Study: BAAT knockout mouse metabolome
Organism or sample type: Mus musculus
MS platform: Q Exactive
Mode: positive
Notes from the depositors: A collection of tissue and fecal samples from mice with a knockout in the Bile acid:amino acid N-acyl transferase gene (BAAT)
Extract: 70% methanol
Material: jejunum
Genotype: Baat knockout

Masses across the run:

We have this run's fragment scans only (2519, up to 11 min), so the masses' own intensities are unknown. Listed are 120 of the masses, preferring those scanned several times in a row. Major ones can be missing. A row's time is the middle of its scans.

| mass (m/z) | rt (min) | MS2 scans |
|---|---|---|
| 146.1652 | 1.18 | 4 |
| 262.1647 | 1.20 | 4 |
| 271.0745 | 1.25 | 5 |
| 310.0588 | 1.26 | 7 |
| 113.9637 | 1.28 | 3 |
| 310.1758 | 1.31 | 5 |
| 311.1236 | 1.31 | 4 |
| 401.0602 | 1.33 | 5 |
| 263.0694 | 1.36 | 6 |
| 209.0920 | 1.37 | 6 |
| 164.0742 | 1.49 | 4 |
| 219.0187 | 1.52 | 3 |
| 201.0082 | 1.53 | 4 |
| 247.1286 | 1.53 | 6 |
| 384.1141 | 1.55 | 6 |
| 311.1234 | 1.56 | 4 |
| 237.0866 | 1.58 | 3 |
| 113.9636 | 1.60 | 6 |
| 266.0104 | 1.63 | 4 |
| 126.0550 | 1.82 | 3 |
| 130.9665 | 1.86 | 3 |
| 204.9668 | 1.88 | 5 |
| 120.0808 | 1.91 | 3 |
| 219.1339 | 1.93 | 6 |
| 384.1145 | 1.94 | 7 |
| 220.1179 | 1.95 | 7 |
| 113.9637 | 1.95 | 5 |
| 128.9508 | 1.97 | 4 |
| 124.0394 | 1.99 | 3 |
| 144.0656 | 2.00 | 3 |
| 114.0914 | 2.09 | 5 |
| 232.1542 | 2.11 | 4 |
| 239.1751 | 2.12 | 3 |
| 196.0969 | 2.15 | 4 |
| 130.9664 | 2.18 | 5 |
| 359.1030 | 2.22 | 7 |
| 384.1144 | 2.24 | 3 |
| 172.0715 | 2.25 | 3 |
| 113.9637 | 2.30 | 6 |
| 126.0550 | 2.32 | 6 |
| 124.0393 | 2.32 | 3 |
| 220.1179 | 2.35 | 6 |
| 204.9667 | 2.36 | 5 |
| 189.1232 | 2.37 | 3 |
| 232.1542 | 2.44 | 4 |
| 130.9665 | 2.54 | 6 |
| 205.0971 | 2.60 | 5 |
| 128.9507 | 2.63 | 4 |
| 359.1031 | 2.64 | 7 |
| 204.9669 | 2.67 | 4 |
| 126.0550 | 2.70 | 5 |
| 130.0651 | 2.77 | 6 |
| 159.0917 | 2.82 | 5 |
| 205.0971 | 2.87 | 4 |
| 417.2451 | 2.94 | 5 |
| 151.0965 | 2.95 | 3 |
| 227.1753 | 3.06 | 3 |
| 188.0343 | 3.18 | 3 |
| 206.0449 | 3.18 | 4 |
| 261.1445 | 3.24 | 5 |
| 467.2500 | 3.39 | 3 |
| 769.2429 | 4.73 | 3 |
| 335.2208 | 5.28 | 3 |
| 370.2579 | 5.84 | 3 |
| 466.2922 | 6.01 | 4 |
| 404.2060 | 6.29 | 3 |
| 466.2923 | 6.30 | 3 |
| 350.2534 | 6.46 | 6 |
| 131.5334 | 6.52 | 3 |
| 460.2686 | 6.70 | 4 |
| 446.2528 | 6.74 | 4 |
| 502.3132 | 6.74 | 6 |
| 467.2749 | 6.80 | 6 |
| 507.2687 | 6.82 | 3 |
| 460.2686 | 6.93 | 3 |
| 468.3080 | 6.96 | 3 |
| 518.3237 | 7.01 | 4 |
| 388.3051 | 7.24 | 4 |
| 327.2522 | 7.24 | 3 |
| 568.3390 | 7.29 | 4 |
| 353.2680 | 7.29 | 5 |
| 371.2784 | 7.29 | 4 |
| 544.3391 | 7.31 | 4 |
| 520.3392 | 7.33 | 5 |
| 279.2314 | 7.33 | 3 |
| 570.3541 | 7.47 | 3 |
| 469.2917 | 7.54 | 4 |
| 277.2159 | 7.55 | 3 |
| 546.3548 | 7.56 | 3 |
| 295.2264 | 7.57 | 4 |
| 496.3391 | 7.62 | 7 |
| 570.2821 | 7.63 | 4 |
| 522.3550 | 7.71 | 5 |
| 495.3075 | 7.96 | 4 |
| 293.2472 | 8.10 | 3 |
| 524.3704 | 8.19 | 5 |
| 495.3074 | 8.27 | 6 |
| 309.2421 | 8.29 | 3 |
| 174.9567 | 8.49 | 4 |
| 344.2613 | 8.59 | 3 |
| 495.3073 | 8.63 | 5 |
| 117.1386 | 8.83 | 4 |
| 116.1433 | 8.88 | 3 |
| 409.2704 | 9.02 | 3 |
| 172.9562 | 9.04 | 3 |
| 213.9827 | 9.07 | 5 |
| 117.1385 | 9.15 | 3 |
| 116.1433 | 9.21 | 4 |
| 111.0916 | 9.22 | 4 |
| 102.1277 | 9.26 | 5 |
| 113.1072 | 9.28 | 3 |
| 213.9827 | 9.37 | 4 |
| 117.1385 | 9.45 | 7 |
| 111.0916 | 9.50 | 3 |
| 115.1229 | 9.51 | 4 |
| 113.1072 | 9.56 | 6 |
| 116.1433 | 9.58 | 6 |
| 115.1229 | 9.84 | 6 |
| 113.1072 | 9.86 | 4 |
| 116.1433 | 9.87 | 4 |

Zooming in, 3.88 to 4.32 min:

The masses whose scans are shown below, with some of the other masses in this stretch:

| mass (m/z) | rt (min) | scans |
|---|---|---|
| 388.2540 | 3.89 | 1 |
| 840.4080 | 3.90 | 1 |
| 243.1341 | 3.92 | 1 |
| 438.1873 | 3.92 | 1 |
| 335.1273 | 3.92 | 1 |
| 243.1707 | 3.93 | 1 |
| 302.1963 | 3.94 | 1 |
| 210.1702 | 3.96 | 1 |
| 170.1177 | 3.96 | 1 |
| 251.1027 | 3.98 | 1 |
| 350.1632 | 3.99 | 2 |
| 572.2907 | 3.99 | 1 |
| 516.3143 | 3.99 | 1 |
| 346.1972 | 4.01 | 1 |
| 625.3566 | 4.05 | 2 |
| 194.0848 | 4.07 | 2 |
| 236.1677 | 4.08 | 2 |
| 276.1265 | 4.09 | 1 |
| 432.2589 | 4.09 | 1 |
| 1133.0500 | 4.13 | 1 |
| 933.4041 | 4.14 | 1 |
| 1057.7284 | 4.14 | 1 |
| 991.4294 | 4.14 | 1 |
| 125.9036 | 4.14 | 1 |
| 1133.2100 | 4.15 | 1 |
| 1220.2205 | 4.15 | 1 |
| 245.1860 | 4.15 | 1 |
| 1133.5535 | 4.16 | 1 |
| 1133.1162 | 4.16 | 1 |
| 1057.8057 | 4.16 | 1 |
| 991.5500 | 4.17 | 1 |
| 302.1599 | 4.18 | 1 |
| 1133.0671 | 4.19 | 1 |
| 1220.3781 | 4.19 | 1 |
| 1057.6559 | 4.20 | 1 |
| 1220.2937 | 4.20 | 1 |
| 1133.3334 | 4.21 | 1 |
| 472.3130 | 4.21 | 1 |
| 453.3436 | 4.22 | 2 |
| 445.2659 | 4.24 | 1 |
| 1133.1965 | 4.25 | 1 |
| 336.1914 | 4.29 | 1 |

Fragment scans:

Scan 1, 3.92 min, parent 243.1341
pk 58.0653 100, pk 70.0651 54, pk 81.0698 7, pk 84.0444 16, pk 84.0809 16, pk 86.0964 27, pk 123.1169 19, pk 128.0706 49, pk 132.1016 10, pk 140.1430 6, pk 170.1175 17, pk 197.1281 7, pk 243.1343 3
Composition C11H19N2O4+; not identified further.
Annotated peaks: 58.0653 = C3H8N+ (C8H11NO4 lost) | 70.0651 = C4H8N+ (C7H11NO4 lost) | 81.0698 = C6H9+ (C5H10N2O4 lost) | 84.0444 = C4H6NO+ (C7H13NO3 lost) | 84.0809 = C5H10N+ (C6H9NO4 lost) | 86.0964 = C5H12N+ (C6H7NO4 lost) | 123.1169 = C9H15+ (C2H4N2O4 lost) | 128.0706 = C6H10NO2+ (C5H9NO2 lost) | 132.1016 = C6H14NO2+ (C5H5NO2 lost) | 140.1430 = C9H18N+ (C2HNO4 lost) | 170.1175 = C9H16NO2+ (C2H3NO2 lost) | 197.1281 = C10H17N2O2+ (CH2O2 lost) | 243.1343 = precursor

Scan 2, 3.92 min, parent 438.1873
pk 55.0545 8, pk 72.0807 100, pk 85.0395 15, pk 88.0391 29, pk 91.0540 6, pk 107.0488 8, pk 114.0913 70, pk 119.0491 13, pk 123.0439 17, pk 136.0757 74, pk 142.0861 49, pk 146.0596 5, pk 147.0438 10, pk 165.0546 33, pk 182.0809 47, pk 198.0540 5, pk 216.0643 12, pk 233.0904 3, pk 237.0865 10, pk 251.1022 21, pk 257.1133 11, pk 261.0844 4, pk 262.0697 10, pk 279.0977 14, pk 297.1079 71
C20H28N3O8+; most likely C20H27N3O8 as [M+H]+. No structure assigned. Likely class: Polypeptides.
Annotated peaks: 55.0545 = C4H7+ | 72.0807 = C4H10N+ | 85.0395 = C3H5N2O+ | 88.0391 = C3H6NO2+ | 91.0540 = C7H7+ | 107.0488 = C7H7O+ | 114.0913 = C6H12NO+ | 119.0491 = C8H7O+ | 123.0439 = C7H7O2+ | 136.0757 = C8H10NO+ | 142.0861 = C7H12NO2+ | 146.0596 = C9H8NO+ | 147.0438 = C9H7O2+ | 165.0546 = C9H9O3+ | 182.0809 = C9H12NO3+ | 198.0540 = C12H8NO2+ | 237.0865 = C11H13N2O4+ | 251.1022 = C12H15N2O4+ (C8H13NO4 lost) | 257.1133 = C11H17N2O5+ (C9H11NO3 lost) | 262.0697 = C13H12NO5+ (C7H16N2O3 lost) | 279.0977 = C13H15N2O5+ (C7H13NO3 lost) | 297.1079 = C13H17N2O6+ (C7H11NO2 lost)
Possible structures for C20H27N3O8 [M+H]+ (probability): CC(=O)NC(C(=O)NC(CC(=O)O)C(=O)NC(Cc1ccc(O)cc1)C(=O)O)C(C)C (in silico) (0.22) | something else (0.78)

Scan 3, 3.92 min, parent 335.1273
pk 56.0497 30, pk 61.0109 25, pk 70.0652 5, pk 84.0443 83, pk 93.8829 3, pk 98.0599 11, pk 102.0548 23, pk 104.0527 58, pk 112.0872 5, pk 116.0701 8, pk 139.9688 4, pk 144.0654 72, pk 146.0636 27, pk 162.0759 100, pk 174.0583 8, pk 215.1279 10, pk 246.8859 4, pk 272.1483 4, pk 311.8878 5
C13H23N2O6S+; most likely C13H22N2O6S as [M+H]+. No structure assigned. Likely class: Carboxylic acids and derivatives.
Annotated peaks: 56.0497 = C3H6N+ | 61.0109 = C2H5S+ | 70.0652 = C4H8N+ | 84.0443 = C4H6NO+ | 98.0599 = C5H8NO+ | 102.0548 = C4H8NO2+ | 104.0527 = C4H10NS+ | 116.0701 = C5H10NO2+ | 144.0654 = C6H10NO3+ (C7H13NO3S lost) | 146.0636 = C6H12NOS+ (C7H11NO5 lost) | 162.0759 = C6H12NO4+ (C7H11NO2S lost) | 174.0583 = C7H12NO2S+ (C6H11NO4 lost) | 215.1279 = C11H19O4+ (C2H4N2O2S lost)
Possible structures for C13H22N2O6S [M+H]+ (probability): COC(=O)C(CCC(=O)O)NC(=O)C(CCSC)NC(C)=O (in silico) (0.20) | something else (0.80)

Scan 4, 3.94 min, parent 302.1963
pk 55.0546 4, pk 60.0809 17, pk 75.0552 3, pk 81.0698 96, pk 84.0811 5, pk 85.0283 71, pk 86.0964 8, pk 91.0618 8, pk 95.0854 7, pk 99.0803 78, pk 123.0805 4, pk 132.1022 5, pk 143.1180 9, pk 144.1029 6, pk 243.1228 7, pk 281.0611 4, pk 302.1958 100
Level 3: CAR 8:1;O | C15H27NO5 | [M+H]+.
Annotated peaks: 60.0809 = C3H10N+ | 81.0698 = C6H9+ | 84.0811 = C5H10N+ | 85.0283 = C4H5O2+ | 86.0964 = C5H12N+ | 95.0854 = C7H11+ | 99.0803 = C6H11O+ | 123.0805 = C8H11O+ (C7H17NO4 lost) | 132.1022 = C6H14NO2+ (C9H14O3 lost) | 243.1228 = C12H19O5+ (C3H9N lost) | 302.1958 = precursor

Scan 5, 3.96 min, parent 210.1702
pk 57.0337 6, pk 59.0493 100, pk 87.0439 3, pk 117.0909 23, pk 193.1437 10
C9H24NO4+; most likely C9H20O4 as [M+NH4]+. No structure assigned. Likely class: Organooxygen compounds.
Annotated peaks: 57.0337 = C3H5O+ | 59.0493 = C3H7O+ | 117.0909 = C6H13O2+ | 193.1437 = C9H21O4+ (NH3 lost)
Possible structures for C9H20O4 [M+NH4]+ (probability): 1-[2-(2-hydroxypropoxy)propoxy]propan-2-ol, CC(O)COCC(C)OCC(C)O (0.14) | 3-[3-(3-hydroxypropoxy)propoxy]propan-1-ol, OCCCOCCCOCCCO (0.12) | 2-[2-(2-hydroxypropoxy)propoxy]propan-1-ol, CC(O)COC(C)COC(C)CO (0.07) | something else (0.67)

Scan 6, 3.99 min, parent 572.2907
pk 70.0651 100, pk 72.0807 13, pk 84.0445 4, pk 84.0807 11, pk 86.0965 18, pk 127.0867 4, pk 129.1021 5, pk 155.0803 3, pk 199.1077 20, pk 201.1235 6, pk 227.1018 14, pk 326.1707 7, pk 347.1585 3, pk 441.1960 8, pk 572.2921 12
C25H42N5O10+; most likely C25H41N5O10 as [M+H]+. No structure assigned.
Annotated peaks: 70.0651 = C4H8N+ | 72.0807 = C4H10N+ | 84.0807 = C5H10N+ | 86.0965 = C5H12N+ | 129.1021 = C6H13N2O+ | 199.1077 = C9H15N2O3+ | 201.1235 = C9H17N2O3+ | 227.1018 = C10H15N2O4+ | 326.1707 = C15H24N3O5+ | 441.1960 = C19H29N4O8+ (C6H13NO2 lost) | 572.2921 = precursor

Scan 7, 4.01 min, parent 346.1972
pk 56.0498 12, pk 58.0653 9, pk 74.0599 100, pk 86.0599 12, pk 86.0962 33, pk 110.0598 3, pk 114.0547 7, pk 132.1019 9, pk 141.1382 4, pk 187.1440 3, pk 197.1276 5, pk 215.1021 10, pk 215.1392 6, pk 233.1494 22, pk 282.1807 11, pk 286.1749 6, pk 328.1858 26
C15H28N3O6+; most likely C15H27N3O6 as [M+H]+. No structure assigned. Likely class: Carboxylic acids and derivatives.
Annotated peaks: 56.0498 = C3H6N+ | 58.0653 = C3H8N+ | 74.0599 = C3H8NO+ | 86.0599 = C4H8NO+ | 86.0962 = C5H12N+ | 114.0547 = C5H8NO2+ | 132.1019 = C6H14NO2+ | 141.1382 = C8H17N2+ | 197.1276 = C10H17N2O2+ (C5H11NO4 lost) | 215.1021 = C9H15N2O4+ (C6H13NO2 lost) | 215.1392 = C10H19N2O3+ (C5H9NO3 lost) | 233.1494 = C10H21N2O4+ (C5H7NO2 lost) | 282.1807 = C14H24N3O3+ (CH2O2 + H2O lost) | 286.1749 = C13H24N3O4+ (C2H4O2 lost) | 328.1858 = C15H26N3O5+ (H2O lost)

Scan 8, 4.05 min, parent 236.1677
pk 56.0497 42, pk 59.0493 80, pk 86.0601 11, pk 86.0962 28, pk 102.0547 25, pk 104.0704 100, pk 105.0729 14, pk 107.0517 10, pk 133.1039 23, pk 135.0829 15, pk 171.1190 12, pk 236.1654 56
Tentative formulas, best first: C11H26NO2S+, score 0.84. If right, neutral C11H25NO2S, [M+H]+. Assuming C11H26NO2S+: peaks explained: 135.0829 C6H15OS+, 133.1039 C7H17S+, 107.0517 C4H11OS+, 104.0704 C4H10NO2+, 102.0547 C4H8NO2+, 86.0962 C5H12N+, 86.0601 C4H8NO+, 59.0493 C3H7O+, 56.0497 C3H6N+. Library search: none.

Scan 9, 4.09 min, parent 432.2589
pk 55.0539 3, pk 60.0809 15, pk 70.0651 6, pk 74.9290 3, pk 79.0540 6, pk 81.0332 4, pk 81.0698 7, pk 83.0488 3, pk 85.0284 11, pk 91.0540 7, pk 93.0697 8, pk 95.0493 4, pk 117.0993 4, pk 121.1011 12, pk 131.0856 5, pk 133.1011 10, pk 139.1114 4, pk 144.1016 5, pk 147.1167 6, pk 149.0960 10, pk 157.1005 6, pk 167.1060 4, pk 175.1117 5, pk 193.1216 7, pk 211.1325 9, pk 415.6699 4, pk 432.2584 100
Best ion formula, uncertain: C21H38NO8+. Likely class: Fatty Acyls.
Annotated peaks: 55.0539 = C4H7+ | 60.0809 = C3H10N+ | 70.0651 = C4H8N+ | 79.0540 = C6H7+ | 81.0332 = C5H5O+ | 81.0698 = C6H9+ | 83.0488 = C5H7O+ | 85.0284 = C4H5O2+ | 91.0540 = C7H7+ | 93.0697 = C7H9+ | 95.0493 = C6H7O+ | 121.1011 = C9H13+ | 131.0856 = C10H11+ | 133.1011 = C10H13+ | 139.1114 = C9H15O+ | 144.1016 = C7H14NO2+ | 147.1167 = C11H15+ | 149.0960 = C10H13O+ | 157.1005 = C12H13+ | 167.1060 = C10H15O2+ | 175.1117 = C12H15O+ | 193.1216 = C12H17O2+ | 211.1325 = C12H19O3+ | 432.2584 = precursor

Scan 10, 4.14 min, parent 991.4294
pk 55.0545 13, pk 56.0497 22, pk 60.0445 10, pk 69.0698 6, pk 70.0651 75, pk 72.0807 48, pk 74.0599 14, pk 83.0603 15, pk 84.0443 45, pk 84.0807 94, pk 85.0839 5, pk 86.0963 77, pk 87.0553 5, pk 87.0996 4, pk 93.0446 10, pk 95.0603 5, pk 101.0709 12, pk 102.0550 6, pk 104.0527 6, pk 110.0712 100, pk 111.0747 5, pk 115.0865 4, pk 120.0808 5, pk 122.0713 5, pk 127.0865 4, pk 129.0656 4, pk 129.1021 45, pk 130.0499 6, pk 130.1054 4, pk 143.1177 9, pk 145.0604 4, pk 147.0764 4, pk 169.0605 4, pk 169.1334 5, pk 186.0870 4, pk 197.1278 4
Fragments with one fitting formula: 143.1177 C7H15N2O+, 130.0499 C5H8NO3+, 129.1021 C6H13N2O+, 122.0713 C6H8N3+, 110.0712 C5H8N3+, 102.0550 C4H8NO2+, 101.0709 C4H9N2O+, 95.0603 C5H7N2+, 93.0446 C5H5N2+, 87.0553 C3H7N2O+, 86.0963 C5H12N+, 84.0807 C5H10N+, 84.0443 C4H6NO+, 83.0603 C4H7N2+, 74.0599 C3H8NO+, 72.0807 C4H10N+, 70.0651 C4H8N+, 69.0698 C5H9+, 60.0445 C2H6NO+, 56.0497 C3H6N+, 55.0545 C4H7+. Often a marker: 110.0712 (histidine immonium), 86.0963 (leucine or isoleucine immonium), 84.0807 (lysine or pipecolate immonium); isomers are possible. No confident formula. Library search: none.

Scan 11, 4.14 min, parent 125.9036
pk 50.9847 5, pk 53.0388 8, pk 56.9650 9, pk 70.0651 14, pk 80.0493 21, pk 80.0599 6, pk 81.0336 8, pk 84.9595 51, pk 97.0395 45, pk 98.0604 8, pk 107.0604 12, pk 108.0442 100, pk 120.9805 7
No confident formula. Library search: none.

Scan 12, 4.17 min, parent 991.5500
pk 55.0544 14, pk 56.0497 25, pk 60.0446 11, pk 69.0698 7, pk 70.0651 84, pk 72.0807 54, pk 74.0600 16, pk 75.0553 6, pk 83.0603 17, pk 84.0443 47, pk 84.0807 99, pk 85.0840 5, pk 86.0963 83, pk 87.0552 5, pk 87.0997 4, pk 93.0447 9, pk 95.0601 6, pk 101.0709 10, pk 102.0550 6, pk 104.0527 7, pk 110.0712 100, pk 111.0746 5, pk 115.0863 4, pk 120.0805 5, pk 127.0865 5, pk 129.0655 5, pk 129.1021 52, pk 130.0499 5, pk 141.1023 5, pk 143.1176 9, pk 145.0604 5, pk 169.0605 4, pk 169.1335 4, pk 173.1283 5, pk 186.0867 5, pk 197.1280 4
Fragments with one fitting formula: 143.1176 C7H15N2O+, 129.1021 C6H13N2O+, 129.0655 C5H9N2O2+, 110.0712 C5H8N3+, 102.0550 C4H8NO2+, 101.0709 C4H9N2O+, 95.0601 C5H7N2+, 93.0447 C5H5N2+, 87.0552 C3H7N2O+, 86.0963 C5H12N+, 84.0807 C5H10N+, 84.0443 C4H6NO+, 83.0603 C4H7N2+, 75.0553 C2H7N2O+, 74.0600 C3H8NO+, 72.0807 C4H10N+, 70.0651 C4H8N+, 69.0698 C5H9+, 60.0446 C2H6NO+, 56.0497 C3H6N+, 55.0544 C4H7+. Often a marker: 110.0712 (histidine immonium), 86.0963 (leucine or isoleucine immonium), 84.0807 (lysine or pipecolate immonium); isomers are possible. No confident formula. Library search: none.

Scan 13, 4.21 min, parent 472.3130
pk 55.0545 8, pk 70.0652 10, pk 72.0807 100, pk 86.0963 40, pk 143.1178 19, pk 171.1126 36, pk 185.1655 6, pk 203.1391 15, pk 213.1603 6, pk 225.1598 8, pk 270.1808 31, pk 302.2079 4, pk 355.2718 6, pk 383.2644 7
C22H42N5O6+; most likely C22H41N5O6 as [M+H]+. No structure assigned. Likely class: Carboxylic acids and derivatives.
Annotated peaks: 55.0545 = C4H7+ | 70.0652 = C4H8N+ | 72.0807 = C4H10N+ | 86.0963 = C5H12N+ | 143.1178 = C7H15N2O+ | 171.1126 = C8H15N2O2+ | 185.1655 = C10H21N2O+ | 203.1391 = C9H19N2O3+ | 213.1603 = C11H21N2O2+ | 225.1598 = C12H21N2O2+ | 270.1808 = C13H24N3O3+ | 383.2644 = C19H35N4O4+ (C3H7NO2 lost)
Possible structures for C22H41N5O6 [M+H]+ (probability): CC(C)CC(NC(=O)C(NC(=O)C(C)NC(=O)C(N)C(C)C)C(C)C)C(=O)NC(C)C(=O)O (in silico) (0.11) | something else (0.89)

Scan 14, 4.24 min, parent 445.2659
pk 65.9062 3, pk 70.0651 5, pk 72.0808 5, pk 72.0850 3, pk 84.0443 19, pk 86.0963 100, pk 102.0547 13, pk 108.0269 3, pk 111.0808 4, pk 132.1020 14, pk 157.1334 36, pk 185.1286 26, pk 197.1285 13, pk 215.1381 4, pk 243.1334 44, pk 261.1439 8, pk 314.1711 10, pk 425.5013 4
C20H37N4O7+; most likely C20H36N4O7 as [M+H]+. No structure assigned.
Annotated peaks: 70.0651 = C4H8N+ | 72.0808 = C4H10N+ | 84.0443 = C4H6NO+ | 86.0963 = C5H12N+ | 102.0547 = C4H8NO2+ | 111.0808 = C7H11O+ | 132.1020 = C6H14NO2+ | 157.1334 = C8H17N2O+ | 185.1286 = C9H17N2O2+ | 197.1285 = C10H17N2O2+ | 215.1381 = C10H19N2O3+ | 243.1334 = C11H19N2O4+ | 261.1439 = C11H21N2O5+ (C9H16N2O2 lost) | 314.1711 = C14H24N3O5+ (C6H13NO2 lost)

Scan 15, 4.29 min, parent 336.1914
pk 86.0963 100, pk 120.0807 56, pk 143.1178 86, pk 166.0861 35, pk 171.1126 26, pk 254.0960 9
C17H26N3O4+; most likely C17H25N3O4 as [M+H]+. No structure assigned.
Annotated peaks: 86.0963 = C5H12N+ | 120.0807 = C8H10N+ | 143.1178 = C7H15N2O+ (C10H11NO3 lost) | 166.0861 = C9H12NO2+ (C8H14N2O2 lost) | 171.1126 = C8H15N2O2+ (C9H11NO2 lost)
Possible structures for C17H25N3O4 [M+H]+ (probability): Gly-Leu-Phe, CC(C)CC(NC(=O)CN)C(=O)NC(Cc1ccccc1)C(=O)O (0.20) | Leu-Gly-Phe, CC(C)CC(N)C(=O)NCC(=O)NC(Cc1ccccc1)C(=O)O (0.05) | Val-Ala-Phe, CC(NC(=O)C(N)C(C)C)C(=O)NC(Cc1ccccc1)C(=O)O (0.04) | something else (0.71)

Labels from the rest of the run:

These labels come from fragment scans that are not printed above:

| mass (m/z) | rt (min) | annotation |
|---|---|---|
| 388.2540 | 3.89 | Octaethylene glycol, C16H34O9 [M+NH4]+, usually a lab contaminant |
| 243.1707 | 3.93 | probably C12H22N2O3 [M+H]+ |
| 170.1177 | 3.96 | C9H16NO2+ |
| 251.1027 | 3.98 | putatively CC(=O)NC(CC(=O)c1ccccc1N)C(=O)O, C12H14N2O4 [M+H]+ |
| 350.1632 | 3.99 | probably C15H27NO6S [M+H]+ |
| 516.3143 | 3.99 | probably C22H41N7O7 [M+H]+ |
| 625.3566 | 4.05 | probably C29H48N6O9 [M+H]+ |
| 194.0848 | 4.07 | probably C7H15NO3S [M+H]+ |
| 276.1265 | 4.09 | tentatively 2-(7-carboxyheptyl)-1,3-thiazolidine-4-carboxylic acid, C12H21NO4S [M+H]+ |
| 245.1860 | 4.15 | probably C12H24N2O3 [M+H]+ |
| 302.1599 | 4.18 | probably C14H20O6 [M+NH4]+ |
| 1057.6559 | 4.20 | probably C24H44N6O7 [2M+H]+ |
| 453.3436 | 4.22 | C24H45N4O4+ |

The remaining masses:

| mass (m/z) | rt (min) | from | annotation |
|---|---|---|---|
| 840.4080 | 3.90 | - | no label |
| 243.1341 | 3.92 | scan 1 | C11H19N2O4+ |
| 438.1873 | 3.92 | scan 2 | probably C20H27N3O8 [M+H]+ |
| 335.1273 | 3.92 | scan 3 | probably C13H22N2O6S [M+H]+ |
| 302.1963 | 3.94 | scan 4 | CAR 8:1;O, C15H27NO5 [M+H]+ |
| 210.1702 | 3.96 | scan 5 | probably C9H20O4 [M+NH4]+ |
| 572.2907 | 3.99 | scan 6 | probably C25H41N5O10 [M+H]+ |
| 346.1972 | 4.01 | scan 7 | probably C15H27N3O6 [M+H]+ |
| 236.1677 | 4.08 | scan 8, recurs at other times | no label (perhaps background, or a peak's tail) |
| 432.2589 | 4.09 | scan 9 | tentatively C21H38NO8+ |
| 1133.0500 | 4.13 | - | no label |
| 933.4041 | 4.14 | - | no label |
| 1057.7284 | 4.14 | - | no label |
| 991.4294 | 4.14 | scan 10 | no label |
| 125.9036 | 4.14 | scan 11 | no label |
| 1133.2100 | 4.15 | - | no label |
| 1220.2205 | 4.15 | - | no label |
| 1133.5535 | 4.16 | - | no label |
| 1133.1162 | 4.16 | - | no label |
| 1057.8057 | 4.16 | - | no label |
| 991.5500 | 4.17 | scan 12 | no label |
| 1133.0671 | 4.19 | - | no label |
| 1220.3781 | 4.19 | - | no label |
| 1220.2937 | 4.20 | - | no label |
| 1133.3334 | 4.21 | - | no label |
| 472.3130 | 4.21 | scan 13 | probably C22H41N5O6 [M+H]+ |
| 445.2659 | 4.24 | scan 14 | probably C20H36N4O7 [M+H]+ |
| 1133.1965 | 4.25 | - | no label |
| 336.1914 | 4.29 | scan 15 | probably C17H25N3O4 [M+H]+ |